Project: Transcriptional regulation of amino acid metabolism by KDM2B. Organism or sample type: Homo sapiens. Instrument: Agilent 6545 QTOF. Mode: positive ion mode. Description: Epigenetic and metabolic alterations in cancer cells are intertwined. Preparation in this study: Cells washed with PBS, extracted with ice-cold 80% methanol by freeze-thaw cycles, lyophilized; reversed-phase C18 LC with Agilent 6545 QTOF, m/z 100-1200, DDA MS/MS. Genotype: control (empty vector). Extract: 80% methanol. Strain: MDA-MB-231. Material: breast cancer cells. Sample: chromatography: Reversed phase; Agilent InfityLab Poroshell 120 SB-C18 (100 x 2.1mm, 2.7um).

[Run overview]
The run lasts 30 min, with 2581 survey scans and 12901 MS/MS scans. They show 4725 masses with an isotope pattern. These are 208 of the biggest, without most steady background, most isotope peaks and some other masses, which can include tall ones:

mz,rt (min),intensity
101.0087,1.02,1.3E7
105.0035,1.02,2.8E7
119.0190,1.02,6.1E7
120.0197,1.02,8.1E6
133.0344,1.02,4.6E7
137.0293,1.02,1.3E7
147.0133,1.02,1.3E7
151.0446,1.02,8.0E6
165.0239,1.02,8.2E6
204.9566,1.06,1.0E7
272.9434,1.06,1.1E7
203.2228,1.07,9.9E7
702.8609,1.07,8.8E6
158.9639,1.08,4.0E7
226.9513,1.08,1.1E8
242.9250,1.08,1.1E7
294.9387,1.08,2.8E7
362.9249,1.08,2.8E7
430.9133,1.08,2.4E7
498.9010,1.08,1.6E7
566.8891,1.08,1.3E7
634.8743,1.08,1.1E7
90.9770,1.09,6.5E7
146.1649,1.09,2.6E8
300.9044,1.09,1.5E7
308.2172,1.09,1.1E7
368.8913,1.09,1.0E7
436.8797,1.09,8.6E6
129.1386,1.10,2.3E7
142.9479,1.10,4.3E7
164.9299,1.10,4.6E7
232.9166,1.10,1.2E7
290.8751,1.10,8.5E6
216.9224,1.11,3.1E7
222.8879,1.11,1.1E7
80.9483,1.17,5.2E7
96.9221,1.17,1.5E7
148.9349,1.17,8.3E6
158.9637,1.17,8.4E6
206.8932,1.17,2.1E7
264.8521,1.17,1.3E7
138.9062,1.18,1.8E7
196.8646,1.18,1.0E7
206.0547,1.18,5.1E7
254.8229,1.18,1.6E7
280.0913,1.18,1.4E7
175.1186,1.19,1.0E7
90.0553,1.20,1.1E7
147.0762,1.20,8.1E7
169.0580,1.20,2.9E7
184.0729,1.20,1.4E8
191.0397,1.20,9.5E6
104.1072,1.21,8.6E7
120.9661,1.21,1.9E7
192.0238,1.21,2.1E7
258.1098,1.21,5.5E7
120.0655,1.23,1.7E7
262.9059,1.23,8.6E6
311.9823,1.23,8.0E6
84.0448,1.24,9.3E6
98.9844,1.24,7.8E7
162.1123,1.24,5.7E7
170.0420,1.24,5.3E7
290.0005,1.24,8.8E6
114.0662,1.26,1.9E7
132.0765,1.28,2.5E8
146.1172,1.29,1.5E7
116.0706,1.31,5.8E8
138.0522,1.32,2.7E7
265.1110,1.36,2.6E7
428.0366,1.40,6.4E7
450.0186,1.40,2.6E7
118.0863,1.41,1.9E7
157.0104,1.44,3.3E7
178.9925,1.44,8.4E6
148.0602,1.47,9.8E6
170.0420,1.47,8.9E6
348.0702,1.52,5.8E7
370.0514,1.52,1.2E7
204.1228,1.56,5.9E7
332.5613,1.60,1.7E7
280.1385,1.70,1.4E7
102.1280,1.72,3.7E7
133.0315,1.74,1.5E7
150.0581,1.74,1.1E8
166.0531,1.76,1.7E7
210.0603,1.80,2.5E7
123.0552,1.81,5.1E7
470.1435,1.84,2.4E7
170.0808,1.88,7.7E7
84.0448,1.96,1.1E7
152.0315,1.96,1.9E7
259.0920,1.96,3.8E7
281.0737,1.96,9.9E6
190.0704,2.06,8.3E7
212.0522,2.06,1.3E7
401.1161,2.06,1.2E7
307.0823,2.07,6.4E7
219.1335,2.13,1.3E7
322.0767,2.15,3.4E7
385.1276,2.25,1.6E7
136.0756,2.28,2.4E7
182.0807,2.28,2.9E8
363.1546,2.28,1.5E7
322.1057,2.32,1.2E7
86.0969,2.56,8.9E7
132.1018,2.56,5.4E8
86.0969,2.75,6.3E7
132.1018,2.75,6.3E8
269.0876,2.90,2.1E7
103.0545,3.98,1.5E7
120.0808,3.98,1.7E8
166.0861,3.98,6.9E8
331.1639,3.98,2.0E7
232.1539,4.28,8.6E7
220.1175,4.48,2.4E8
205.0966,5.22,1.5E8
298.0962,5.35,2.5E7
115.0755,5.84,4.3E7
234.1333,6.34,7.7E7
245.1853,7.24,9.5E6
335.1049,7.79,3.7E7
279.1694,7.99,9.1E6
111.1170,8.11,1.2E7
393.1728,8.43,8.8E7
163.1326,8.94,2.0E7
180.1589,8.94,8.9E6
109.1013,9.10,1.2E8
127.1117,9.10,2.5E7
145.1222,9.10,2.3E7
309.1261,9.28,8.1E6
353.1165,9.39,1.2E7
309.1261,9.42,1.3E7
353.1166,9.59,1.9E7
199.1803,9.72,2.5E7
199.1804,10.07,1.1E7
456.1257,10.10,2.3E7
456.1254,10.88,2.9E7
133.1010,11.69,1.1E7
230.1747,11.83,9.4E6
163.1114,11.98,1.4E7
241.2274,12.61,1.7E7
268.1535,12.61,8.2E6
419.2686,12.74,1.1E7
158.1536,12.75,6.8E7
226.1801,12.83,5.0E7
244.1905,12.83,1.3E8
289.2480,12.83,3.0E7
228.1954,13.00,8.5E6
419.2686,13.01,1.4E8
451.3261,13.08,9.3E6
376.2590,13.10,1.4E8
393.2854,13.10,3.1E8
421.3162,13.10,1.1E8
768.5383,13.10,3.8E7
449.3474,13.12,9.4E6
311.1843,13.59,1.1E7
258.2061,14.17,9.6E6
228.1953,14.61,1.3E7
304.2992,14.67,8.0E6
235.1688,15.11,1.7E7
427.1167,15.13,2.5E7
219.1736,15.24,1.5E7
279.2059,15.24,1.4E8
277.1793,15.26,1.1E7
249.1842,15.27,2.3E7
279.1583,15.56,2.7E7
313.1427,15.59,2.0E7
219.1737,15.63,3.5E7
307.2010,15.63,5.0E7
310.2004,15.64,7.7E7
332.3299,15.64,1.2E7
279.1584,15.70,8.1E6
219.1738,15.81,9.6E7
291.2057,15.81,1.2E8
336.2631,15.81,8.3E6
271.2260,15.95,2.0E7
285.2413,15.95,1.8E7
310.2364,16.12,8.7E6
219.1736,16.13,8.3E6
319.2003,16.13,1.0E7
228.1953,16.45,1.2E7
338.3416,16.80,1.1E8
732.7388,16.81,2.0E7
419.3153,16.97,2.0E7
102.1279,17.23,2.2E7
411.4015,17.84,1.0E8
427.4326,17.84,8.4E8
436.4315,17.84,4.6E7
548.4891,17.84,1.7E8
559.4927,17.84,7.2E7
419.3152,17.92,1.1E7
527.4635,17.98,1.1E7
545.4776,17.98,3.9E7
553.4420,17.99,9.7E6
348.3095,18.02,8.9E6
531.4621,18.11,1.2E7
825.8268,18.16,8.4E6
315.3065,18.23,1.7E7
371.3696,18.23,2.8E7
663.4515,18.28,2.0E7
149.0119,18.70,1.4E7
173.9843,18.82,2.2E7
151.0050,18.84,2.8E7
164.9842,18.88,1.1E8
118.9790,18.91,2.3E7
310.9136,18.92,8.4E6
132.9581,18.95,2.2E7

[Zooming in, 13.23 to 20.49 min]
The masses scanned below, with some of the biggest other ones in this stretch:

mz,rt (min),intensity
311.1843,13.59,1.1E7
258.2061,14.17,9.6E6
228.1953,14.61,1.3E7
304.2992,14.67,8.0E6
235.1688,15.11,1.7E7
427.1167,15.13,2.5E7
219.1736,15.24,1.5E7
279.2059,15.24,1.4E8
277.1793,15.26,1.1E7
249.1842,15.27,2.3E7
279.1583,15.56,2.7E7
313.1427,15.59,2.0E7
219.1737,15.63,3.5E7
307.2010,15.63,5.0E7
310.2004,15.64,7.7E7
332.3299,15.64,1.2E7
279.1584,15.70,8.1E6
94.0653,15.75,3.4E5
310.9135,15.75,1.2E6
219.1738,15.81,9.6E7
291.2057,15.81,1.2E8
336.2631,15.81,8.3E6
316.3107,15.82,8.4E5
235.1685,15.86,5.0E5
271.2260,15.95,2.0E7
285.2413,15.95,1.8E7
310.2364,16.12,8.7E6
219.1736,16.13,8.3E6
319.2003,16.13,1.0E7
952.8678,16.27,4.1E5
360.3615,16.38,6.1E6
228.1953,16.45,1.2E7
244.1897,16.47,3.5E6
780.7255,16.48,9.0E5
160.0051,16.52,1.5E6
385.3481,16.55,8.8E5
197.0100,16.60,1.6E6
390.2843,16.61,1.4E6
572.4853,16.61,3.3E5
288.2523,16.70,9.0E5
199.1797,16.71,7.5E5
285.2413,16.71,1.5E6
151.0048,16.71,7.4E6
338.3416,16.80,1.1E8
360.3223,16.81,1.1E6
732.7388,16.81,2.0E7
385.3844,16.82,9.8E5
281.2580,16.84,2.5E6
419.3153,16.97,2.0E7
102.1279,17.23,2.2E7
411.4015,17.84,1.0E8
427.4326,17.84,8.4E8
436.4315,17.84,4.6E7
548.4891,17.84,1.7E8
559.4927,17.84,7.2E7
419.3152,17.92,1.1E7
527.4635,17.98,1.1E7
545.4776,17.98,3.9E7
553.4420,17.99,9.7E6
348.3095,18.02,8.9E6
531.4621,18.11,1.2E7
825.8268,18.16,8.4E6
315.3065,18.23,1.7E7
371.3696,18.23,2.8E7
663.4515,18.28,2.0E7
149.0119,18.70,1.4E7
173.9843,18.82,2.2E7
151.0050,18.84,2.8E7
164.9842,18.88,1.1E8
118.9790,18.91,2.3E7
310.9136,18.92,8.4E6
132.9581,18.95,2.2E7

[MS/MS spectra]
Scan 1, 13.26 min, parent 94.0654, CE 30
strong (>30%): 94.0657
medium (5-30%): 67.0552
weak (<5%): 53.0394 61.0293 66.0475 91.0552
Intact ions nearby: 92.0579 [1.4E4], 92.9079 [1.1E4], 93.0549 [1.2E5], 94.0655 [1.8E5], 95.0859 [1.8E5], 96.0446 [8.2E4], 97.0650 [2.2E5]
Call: Tentative composition C6H8N+. (p = 0.89).
Annotated peaks:
- 94.0657 C6H8N+ (precursor)
- 67.0552 C5H7+ (HCN lost)
- 53.0394 C4H5+ (C2H3N lost)

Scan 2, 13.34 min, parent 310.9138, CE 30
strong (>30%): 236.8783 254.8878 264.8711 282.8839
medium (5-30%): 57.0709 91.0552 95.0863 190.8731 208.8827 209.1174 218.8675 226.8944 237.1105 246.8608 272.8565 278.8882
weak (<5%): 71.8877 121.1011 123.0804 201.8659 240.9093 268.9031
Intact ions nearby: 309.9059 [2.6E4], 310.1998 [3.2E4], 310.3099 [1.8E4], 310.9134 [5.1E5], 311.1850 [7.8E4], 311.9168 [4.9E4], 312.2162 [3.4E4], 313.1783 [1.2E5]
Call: Likely inorganic or metal-containing ion. (p = 0.80)

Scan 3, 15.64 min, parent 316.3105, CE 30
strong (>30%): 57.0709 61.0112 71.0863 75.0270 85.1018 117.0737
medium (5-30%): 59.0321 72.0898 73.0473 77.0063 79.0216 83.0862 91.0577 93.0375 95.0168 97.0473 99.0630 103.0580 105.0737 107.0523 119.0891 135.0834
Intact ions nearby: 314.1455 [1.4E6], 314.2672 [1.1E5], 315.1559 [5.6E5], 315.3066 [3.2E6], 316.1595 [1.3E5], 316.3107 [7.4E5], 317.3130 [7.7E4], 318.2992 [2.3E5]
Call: By mass alone: 85.1018 C6H13+, 83.0862 C6H11+, 71.0863 C5H11+. Formula: undetermined. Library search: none.

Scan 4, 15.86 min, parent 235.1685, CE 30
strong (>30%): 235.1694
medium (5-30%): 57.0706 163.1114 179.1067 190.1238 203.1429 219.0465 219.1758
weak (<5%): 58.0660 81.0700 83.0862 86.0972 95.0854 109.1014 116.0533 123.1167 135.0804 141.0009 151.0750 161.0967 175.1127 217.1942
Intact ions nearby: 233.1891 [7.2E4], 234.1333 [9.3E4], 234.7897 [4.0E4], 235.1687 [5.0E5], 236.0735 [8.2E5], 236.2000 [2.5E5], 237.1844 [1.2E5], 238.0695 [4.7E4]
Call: Mass differences fit CH4O to 203.1429, C4H8 to 179.1067. By mass alone: 123.1167 C9H15+, 109.1014 C8H13+, 95.0854 C7H11+, 86.0972 C5H12N+, 83.0862 C6H11+, 81.0700 C6H9+, 58.0660 C3H8N+, 57.0706 C4H9+. Formula: undetermined. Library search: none.

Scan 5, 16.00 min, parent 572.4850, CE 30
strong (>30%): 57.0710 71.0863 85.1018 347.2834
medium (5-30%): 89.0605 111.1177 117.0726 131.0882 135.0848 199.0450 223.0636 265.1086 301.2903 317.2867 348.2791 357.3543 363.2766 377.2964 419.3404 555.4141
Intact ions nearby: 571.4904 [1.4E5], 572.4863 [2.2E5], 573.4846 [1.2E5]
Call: By mass alone: 111.1177 C8H15+, 89.0605 C4H9O2+, 85.1018 C6H13+, 71.0863 C5H11+. Formula: undetermined. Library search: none.

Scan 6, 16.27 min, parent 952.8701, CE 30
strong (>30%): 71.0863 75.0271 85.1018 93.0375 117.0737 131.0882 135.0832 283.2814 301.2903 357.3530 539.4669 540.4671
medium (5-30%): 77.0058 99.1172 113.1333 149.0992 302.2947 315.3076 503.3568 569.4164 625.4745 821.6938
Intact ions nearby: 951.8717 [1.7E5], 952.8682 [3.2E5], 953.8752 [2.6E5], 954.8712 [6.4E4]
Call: By mass alone: 113.1333 C8H17+, 99.1172 C7H15+, 85.1018 C6H13+, 71.0863 C5H11+. Formula: undetermined. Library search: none.

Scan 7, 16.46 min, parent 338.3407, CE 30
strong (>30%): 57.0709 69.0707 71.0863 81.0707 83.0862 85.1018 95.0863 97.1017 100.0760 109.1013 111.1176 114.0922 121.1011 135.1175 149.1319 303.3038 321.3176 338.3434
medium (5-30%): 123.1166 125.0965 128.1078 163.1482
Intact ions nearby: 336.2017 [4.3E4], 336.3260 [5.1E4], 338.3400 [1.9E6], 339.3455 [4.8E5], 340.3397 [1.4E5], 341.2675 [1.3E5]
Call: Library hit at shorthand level: FA 22:1 amide | C22H43NO | [M+H]+. Belongs to fatty acid amide.
Annotated peaks:
- 338.3434 C22H44NO+ (precursor)
- 321.3176 C22H41O+ (NH3 lost)
- 163.1482 C12H19+
- 135.1175 C10H15+
- 128.1078 C7H14NO+
- 125.0965 C8H13O+
- 123.1166 C9H15+
- 121.1011 C9H13+
- 114.0922 C6H12NO+
- 111.1176 C8H15+
- 109.1013 C8H13+
- 100.0760 C5H10NO+
- 97.1017 C7H13+
- 95.0863 C7H11+
- 85.1018 C6H13+
- 83.0862 C6H11+
- 81.0707 C6H9+
- 71.0863 C5H11+
- 69.0707 C5H9+
- 57.0709 C4H9+

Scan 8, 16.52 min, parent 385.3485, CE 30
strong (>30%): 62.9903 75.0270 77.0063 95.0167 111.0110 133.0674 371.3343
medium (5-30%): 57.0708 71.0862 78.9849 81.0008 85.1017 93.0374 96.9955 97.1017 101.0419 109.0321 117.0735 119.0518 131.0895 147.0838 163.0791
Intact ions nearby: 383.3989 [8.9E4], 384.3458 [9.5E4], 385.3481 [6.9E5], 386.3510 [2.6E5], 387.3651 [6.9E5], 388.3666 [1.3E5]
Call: Tentative composition C23H46NO3+. What was isolated is the M+1 isotope of that ion.

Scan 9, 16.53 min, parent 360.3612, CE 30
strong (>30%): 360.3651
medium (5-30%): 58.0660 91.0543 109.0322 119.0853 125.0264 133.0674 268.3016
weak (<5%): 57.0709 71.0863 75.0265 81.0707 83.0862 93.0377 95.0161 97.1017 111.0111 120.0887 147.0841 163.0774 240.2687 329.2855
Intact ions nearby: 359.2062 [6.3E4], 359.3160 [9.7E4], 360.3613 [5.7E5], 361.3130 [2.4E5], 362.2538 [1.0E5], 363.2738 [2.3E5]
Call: The ion is C25H46N+. (p = 0.99).
Annotated peaks:
- 360.3651 C25H46N+ (precursor)
- 268.3016 C18H38N+ (C7H8 lost)
- 240.2687 C16H34N+
- 119.0853 C9H11+
- 97.1017 C7H13+
- 91.0543 C7H7+
- 83.0862 C6H11+
- 81.0707 C6H9+
- 71.0863 C5H11+
- 58.0660 C3H8N+
- 57.0709 C4H9+

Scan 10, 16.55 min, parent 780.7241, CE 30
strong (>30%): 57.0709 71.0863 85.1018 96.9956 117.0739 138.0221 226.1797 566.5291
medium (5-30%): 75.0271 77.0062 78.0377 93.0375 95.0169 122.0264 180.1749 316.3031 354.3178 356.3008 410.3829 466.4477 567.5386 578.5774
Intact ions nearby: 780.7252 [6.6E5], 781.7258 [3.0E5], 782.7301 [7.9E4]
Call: By mass alone: 85.1018 C6H13+, 71.0863 C5H11+. Formula: undetermined. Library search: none.

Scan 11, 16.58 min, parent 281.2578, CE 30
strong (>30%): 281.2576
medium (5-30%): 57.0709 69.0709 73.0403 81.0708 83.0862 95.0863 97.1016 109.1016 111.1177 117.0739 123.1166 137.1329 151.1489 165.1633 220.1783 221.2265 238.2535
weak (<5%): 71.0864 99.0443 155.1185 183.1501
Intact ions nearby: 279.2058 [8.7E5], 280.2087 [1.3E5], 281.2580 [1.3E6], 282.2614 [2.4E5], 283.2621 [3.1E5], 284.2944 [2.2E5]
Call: Mass differences fit HNCO to 238.2535. Formula candidates: C17H33N2O+, score 0.53. If C17H33N2O+: fragment formulas: 238.2535 C16H32N+, 221.2265 C16H29+, 183.1501 C10H19N2O+, 155.1185 C8H15N2O+, 151.1489 C11H19+, 137.1329 C10H17+, 123.1166 C9H15+, 111.1177 C8H15+, 109.1016 C8H13+, 97.1016 C7H13+, 95.0863 C7H11+, 83.0862 C6H11+, 81.0708 C6H9+, 73.0403 C2H5N2O+, 71.0864 C5H11+, 69.0709 C5H9+, 57.0709 C4H9+. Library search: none.

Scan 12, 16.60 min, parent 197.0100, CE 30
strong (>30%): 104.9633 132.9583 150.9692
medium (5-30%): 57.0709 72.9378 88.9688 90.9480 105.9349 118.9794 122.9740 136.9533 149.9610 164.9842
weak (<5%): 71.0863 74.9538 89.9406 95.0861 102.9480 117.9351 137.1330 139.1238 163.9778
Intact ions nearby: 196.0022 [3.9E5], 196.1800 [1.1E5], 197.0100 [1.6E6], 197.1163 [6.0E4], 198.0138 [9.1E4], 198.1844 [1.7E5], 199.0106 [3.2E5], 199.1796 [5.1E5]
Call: Likely inorganic or metal-containing ion. (p = 0.80)

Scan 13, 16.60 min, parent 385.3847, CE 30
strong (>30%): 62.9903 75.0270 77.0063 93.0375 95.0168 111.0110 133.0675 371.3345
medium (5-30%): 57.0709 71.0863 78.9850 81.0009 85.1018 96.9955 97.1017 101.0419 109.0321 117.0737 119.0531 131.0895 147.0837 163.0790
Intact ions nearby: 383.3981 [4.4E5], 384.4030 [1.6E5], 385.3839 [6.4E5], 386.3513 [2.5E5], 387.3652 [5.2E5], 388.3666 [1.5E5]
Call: By mass alone: 97.1017 C7H13+, 85.1018 C6H13+, 71.0863 C5H11+. Formula: undetermined. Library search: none.

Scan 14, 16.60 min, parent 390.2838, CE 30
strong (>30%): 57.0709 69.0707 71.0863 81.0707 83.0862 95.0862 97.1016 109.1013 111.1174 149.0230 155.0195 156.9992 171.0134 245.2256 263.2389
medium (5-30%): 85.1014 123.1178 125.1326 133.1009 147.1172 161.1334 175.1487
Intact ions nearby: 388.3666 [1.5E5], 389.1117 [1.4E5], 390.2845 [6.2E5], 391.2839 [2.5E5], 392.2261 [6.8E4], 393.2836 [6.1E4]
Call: Tentative composition C20H40NO6+. This spectrum alone may not be enough to confirm it. (p = 0.66).
Annotated peaks:
- 263.2389 C18H31O+
- 175.1487 C13H19+
- 161.1334 C12H17+
- 149.0230 C8H5O3+
- 147.1172 C11H15+
- 133.1009 C10H13+
- 125.1326 C9H17+
- 123.1178 C9H15+
- 111.1174 C8H15+
- 109.1013 C8H13+
- 97.1016 C7H13+
- 95.0862 C7H11+
- 85.1014 C6H13+
- 83.0862 C6H11+
- 81.0707 C6H9+
- 71.0863 C5H11+
- 69.0707 C5H9+
- 57.0709 C4H9+

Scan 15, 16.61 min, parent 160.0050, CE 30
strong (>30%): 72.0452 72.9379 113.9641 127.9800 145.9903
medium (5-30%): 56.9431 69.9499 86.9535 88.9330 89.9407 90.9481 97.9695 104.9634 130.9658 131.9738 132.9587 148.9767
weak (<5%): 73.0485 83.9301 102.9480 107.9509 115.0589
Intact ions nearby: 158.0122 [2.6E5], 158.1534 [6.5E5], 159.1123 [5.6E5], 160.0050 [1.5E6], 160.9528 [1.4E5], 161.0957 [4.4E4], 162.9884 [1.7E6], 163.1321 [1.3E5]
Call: Likely inorganic or metal-containing ion. (p = 0.80)

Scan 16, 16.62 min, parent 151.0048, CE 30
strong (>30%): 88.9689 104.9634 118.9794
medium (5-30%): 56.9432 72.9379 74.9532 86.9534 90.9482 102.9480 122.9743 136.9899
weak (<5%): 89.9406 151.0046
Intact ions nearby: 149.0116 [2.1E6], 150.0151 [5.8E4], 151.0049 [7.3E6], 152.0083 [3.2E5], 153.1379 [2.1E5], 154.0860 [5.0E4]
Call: Likely inorganic or metal-containing ion. (p = 0.80)

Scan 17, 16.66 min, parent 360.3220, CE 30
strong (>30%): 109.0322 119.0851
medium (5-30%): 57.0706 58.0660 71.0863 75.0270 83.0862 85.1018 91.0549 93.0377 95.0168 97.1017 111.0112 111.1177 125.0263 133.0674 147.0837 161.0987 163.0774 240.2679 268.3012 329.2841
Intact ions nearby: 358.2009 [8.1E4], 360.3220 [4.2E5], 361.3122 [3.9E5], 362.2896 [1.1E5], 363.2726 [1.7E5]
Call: Comes out with scan 7, and together they fit one molecule, C22H43NO, as [M+H]+ there and [M+Na]+ here. So this ion is probably C22H43NNaO+.

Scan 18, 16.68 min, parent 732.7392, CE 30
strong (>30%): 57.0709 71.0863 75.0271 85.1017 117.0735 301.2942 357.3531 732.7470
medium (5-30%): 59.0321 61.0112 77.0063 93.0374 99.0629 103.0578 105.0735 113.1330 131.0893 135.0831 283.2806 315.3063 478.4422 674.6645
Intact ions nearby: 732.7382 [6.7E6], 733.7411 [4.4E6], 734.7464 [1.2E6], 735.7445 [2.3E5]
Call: By mass alone: 113.1330 C8H17+, 85.1017 C6H13+, 71.0863 C5H11+. Formula candidates: C49H98NS+, score 0.14. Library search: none.

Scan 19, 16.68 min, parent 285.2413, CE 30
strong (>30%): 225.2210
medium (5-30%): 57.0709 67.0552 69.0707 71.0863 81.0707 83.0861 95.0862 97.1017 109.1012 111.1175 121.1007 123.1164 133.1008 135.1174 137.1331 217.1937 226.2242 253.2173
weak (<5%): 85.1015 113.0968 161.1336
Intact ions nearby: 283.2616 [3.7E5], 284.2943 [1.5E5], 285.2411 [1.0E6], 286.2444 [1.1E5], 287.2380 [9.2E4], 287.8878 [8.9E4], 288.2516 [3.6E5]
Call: Ion C17H33O3+, likely [M+H]+ of C17H32O3; structure open. (p = 0.98).
Annotated peaks:
- 253.2173 C16H29O2+ (CH4O lost)
- 137.1331 C10H17+
- 135.1174 C10H15+
- 133.1008 C10H13+
- 123.1164 C9H15+
- 121.1007 C9H13+
- 113.0968 C7H13O+
- 111.1175 C8H15+
- 109.1012 C8H13+
- 97.1017 C7H13+
- 95.0862 C7H11+
- 85.1015 C6H13+
- 83.0861 C6H11+
- 81.0707 C6H9+
- 71.0863 C5H11+
- 69.0707 C5H9+
- 67.0552 C5H7+
- 57.0709 C4H9+

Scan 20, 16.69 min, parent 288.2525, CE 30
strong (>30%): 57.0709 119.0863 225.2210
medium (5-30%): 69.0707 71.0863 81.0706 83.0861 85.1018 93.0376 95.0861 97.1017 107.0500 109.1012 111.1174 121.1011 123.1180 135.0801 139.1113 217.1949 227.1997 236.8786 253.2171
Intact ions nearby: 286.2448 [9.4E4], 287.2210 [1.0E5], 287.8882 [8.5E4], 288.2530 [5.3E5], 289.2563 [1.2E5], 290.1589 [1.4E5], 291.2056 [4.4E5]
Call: Ion C16H34NO3+, likely [M+NH4]+ of C16H30O3; structure open. (p = 0.73).
Annotated peaks:
- 253.2171 C16H29O2+ (H2O + NH3 lost)
- 139.1113 C9H15O+
- 135.0801 C9H11O+
- 123.1180 C9H15+
- 121.1011 C9H13+
- 119.0863 C9H11+
- 111.1174 C8H15+
- 109.1012 C8H13+
- 107.0500 C7H7O+
- 97.1017 C7H13+
- 95.0861 C7H11+
- 85.1018 C6H13+
- 83.0861 C6H11+
- 81.0706 C6H9+
- 71.0863 C5H11+
- 69.0707 C5H9+
- 57.0709 C4H9+

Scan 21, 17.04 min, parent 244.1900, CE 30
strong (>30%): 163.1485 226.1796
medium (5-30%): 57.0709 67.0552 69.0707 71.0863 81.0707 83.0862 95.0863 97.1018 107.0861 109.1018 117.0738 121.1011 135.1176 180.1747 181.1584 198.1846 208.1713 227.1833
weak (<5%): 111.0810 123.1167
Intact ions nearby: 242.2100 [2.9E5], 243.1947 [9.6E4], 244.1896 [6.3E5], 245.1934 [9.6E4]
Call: Ion C13H26NO3+, likely [M+H]+ of C13H25NO3; structure open. (p = 0.96). Likely class: Fatty Acyls.
Ranked candidates for C13H25NO3 [M+H]+:
- 13-amino-13-oxotridecanoic acid, NC(=O)CCCCCCCCCCCC(=O)O (in silico): 21%
- not listed: 79%
Annotated peaks:
- 208.1713 C13H22NO+ (2 H2O lost)
- 181.1584 C12H21O+ (CH5NO2 lost)
- 180.1747 C12H22N+ (CH2O2 + H2O lost)
- 163.1485 C12H19+
- 135.1176 C10H15+
- 123.1167 C9H15+
- 121.1011 C9H13+
- 111.0810 C7H11O+
- 109.1018 C8H13+
- 107.0861 C8H11+
- 97.1018 C7H13+
- 95.0863 C7H11+
- 83.0862 C6H11+
- 81.0707 C6H9+
- 71.0863 C5H11+
- 69.0707 C5H9+
- 67.0552 C5H7+
- 57.0709 C4H9+

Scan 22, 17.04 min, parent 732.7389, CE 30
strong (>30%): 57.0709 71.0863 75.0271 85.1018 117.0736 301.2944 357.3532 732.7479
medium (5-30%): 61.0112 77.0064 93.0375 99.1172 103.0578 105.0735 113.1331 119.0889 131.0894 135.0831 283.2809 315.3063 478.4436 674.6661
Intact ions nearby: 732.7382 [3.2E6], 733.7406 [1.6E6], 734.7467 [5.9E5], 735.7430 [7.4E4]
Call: By mass alone: 113.1331 C8H17+, 99.1172 C7H15+, 85.1018 C6H13+, 71.0863 C5H11+. Formula: undetermined. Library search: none.

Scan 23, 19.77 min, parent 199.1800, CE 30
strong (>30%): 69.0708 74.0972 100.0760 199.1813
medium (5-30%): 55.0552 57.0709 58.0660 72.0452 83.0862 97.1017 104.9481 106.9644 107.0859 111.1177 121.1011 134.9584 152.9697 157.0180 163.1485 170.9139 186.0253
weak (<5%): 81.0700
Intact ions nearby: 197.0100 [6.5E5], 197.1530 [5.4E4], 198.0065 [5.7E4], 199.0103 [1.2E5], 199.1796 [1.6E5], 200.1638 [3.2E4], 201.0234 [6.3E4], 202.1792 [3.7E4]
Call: Ion C11H23N2O+, likely [M+H]+ of C11H22N2O; structure open. (p = 0.93). Likely class: Organic carbonic acids and derivatives.
Ranked candidates for C11H22N2O [M+H]+:
- 3-cyclohexyl-1,1-diethylurea, CCN(CC)C(=O)NC1CCCCC1: 26%
- not listed: 74%
Annotated peaks:
- 199.1813 C11H23N2O+ (precursor)
- 121.1011 C9H13+
- 111.1177 C8H15+ (C3H8N2O lost)
- 107.0859 C8H11+
- 100.0760 C5H10NO+ (C6H13N lost)
- 97.1017 C7H13+
- 83.0862 C6H11+
- 81.0700 C6H9+
- 74.0972 C4H12N+
- 72.0452 C3H6NO+
- 69.0708 C5H9+
- 58.0660 C3H8N+
- 57.0709 C4H9+
- 55.0552 C4H7+

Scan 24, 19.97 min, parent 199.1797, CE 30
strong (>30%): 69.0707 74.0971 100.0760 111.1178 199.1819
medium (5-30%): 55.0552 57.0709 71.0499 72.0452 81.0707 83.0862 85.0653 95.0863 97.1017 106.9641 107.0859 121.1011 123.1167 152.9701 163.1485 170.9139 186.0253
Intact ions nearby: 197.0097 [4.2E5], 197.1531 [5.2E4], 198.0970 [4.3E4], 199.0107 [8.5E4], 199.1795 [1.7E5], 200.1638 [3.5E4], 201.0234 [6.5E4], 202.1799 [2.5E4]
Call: Ion C11H23N2O+, likely [M+H]+ of C11H22N2O; structure open. (p = 0.94). Likely class: Organic carbonic acids and derivatives.
Ranked candidates for C11H22N2O [M+H]+:
- 3-cyclohexyl-1,1-diethylurea, CCN(CC)C(=O)NC1CCCCC1: 26%
- not listed: 74%
Annotated peaks:
- 199.1819 C11H23N2O+ (precursor)
- 123.1167 C9H15+ (C2H8N2O lost)
- 121.1011 C9H13+
- 111.1178 C8H15+ (C3H8N2O lost)
- 107.0859 C8H11+
- 100.0760 C5H10NO+ (C6H13N lost)
- 97.1017 C7H13+
- 95.0863 C7H11+
- 85.0653 C5H9O+
- 83.0862 C6H11+
- 81.0707 C6H9+
- 74.0971 C4H12N+
- 72.0452 C3H6NO+
- 71.0499 C4H7O+
- 69.0707 C5H9+
- 57.0709 C4H9+
- 55.0552 C4H7+

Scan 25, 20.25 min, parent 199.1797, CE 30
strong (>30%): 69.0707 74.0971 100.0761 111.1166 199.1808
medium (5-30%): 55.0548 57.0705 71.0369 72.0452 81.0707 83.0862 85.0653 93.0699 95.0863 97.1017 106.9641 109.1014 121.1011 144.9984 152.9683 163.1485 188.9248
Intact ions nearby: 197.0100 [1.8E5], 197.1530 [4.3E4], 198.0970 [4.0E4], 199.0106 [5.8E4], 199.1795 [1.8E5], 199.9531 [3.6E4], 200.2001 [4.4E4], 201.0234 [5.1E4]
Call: Ion C11H23N2O+, likely [M+H]+ of C11H22N2O; structure open. (p = 0.94).
Ranked candidates for C11H22N2O [M+H]+:
- 3-cyclohexyl-1,1-diethylurea, CCN(CC)C(=O)NC1CCCCC1: 26%
- not listed: 74%
Annotated peaks:
- 199.1808 C11H23N2O+ (precursor)
- 121.1011 C9H13+
- 111.1166 C8H15+ (C3H8N2O lost)
- 109.1014 C8H13+ (C3H10N2O lost)
- 100.0761 C5H10NO+ (C6H13N lost)
- 97.1017 C7H13+
- 95.0863 C7H11+
- 93.0699 C7H9+
- 85.0653 C5H9O+
- 83.0862 C6H11+
- 81.0707 C6H9+
- 74.0971 C4H12N+
- 72.0452 C3H6NO+
- 69.0707 C5H9+
- 57.0705 C4H9+
- 55.0548 C4H7+

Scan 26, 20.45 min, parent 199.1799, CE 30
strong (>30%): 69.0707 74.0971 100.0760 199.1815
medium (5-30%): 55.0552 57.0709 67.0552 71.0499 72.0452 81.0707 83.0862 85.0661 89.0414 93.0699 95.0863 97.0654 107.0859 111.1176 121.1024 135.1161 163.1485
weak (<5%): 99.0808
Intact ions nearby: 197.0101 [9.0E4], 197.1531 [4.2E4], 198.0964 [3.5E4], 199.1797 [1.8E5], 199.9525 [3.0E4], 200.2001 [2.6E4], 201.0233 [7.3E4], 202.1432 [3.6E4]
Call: Ion C11H23N2O+, likely [M+H]+ of C11H22N2O; structure open. (p = 0.96). Likely class: Organic carbonic acids and derivatives.
Ranked candidates for C11H22N2O [M+H]+:
- 3-cyclohexyl-1,1-diethylurea, CCN(CC)C(=O)NC1CCCCC1: 27%
- not listed: 73%
Annotated peaks:
- 199.1815 C11H23N2O+ (precursor)
- 121.1024 C9H13+
- 111.1176 C8H15+ (C3H8N2O lost)
- 107.0859 C8H11+
- 100.0760 C5H10NO+ (C6H13N lost)
- 99.0808 C6H11O+
- 97.0654 C6H9O+
- 95.0863 C7H11+
- 93.0699 C7H9+
- 85.0661 C5H9O+
- 83.0862 C6H11+
- 81.0707 C6H9+
- 74.0971 C4H12N+
- 72.0452 C3H6NO+
- 71.0499 C4H7O+
- 69.0707 C5H9+
- 67.0552 C5H7+
- 57.0709 C4H9+
- 55.0552 C4H7+

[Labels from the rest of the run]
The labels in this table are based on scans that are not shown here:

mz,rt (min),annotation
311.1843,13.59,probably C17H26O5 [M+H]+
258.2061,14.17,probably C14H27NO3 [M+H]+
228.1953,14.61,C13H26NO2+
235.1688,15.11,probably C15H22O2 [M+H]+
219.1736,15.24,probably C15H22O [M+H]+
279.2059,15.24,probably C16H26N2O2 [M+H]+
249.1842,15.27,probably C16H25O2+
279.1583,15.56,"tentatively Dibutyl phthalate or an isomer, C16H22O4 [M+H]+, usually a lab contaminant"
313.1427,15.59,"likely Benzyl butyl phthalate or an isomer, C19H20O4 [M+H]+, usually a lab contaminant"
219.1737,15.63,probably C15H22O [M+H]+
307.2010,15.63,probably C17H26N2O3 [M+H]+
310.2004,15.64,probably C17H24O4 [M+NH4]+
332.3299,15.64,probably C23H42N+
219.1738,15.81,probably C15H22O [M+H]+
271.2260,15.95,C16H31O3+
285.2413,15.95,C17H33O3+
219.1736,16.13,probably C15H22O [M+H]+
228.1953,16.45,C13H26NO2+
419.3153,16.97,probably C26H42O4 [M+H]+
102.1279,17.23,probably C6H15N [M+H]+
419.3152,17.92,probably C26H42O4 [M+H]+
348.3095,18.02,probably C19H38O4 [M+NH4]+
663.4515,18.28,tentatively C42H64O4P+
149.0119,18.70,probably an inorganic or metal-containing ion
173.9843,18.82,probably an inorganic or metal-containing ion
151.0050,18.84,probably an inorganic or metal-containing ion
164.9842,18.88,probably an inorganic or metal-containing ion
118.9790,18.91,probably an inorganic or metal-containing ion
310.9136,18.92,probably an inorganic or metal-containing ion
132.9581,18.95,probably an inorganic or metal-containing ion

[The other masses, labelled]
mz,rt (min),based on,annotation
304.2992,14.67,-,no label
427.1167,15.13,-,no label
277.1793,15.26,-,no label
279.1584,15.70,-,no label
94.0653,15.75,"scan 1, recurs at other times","tentatively C6H8N+ (perhaps background, or a peak's tail)"
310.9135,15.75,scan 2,probably an inorganic or metal-containing ion
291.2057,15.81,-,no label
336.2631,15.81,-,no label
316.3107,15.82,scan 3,no label
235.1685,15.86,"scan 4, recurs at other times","no label (perhaps background, or a peak's tail)"
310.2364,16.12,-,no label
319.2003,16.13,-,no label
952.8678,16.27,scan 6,no label
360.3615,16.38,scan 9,C25H46N+
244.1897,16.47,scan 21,probably C13H25NO3 [M+H]+
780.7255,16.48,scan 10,no label
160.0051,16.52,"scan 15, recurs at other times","probably an inorganic or metal-containing ion (perhaps background, or a peak's tail)"
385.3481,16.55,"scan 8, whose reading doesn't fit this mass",no label
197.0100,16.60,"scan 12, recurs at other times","probably an inorganic or metal-containing ion (perhaps background, or a peak's tail)"
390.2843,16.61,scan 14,tentatively C20H40NO6+
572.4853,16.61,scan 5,no label
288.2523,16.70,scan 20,probably C16H30O3 [M+NH4]+
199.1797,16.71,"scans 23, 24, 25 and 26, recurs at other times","probably C11H22N2O [M+H]+ (perhaps background, or a peak's tail)"
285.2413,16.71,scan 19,probably C17H32O3 [M+H]+
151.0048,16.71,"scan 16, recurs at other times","probably an inorganic or metal-containing ion (perhaps background, or a peak's tail)"
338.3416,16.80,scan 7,"putatively FA 22:1 amide, C22H43NO [M+H]+, usually a lab contaminant"
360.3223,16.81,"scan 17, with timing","probably [M+Na]+ of the molecule that gives 338.3416 (putatively FA 22:1 amide), usually a lab contaminant"
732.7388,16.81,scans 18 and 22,no label
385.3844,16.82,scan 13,no label
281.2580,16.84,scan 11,no label
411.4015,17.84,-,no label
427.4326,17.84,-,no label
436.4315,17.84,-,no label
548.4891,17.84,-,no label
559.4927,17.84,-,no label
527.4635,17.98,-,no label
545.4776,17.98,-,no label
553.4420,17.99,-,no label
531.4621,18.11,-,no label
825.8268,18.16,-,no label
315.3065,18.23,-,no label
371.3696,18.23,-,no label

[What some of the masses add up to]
- At 16.80 min, 2 masses probably come from one molecule, putatively FA 22:1 amide (C22H43NO), usually a lab contaminant: 338.3416 [M+H]+ and 360.3223 [M+Na]+.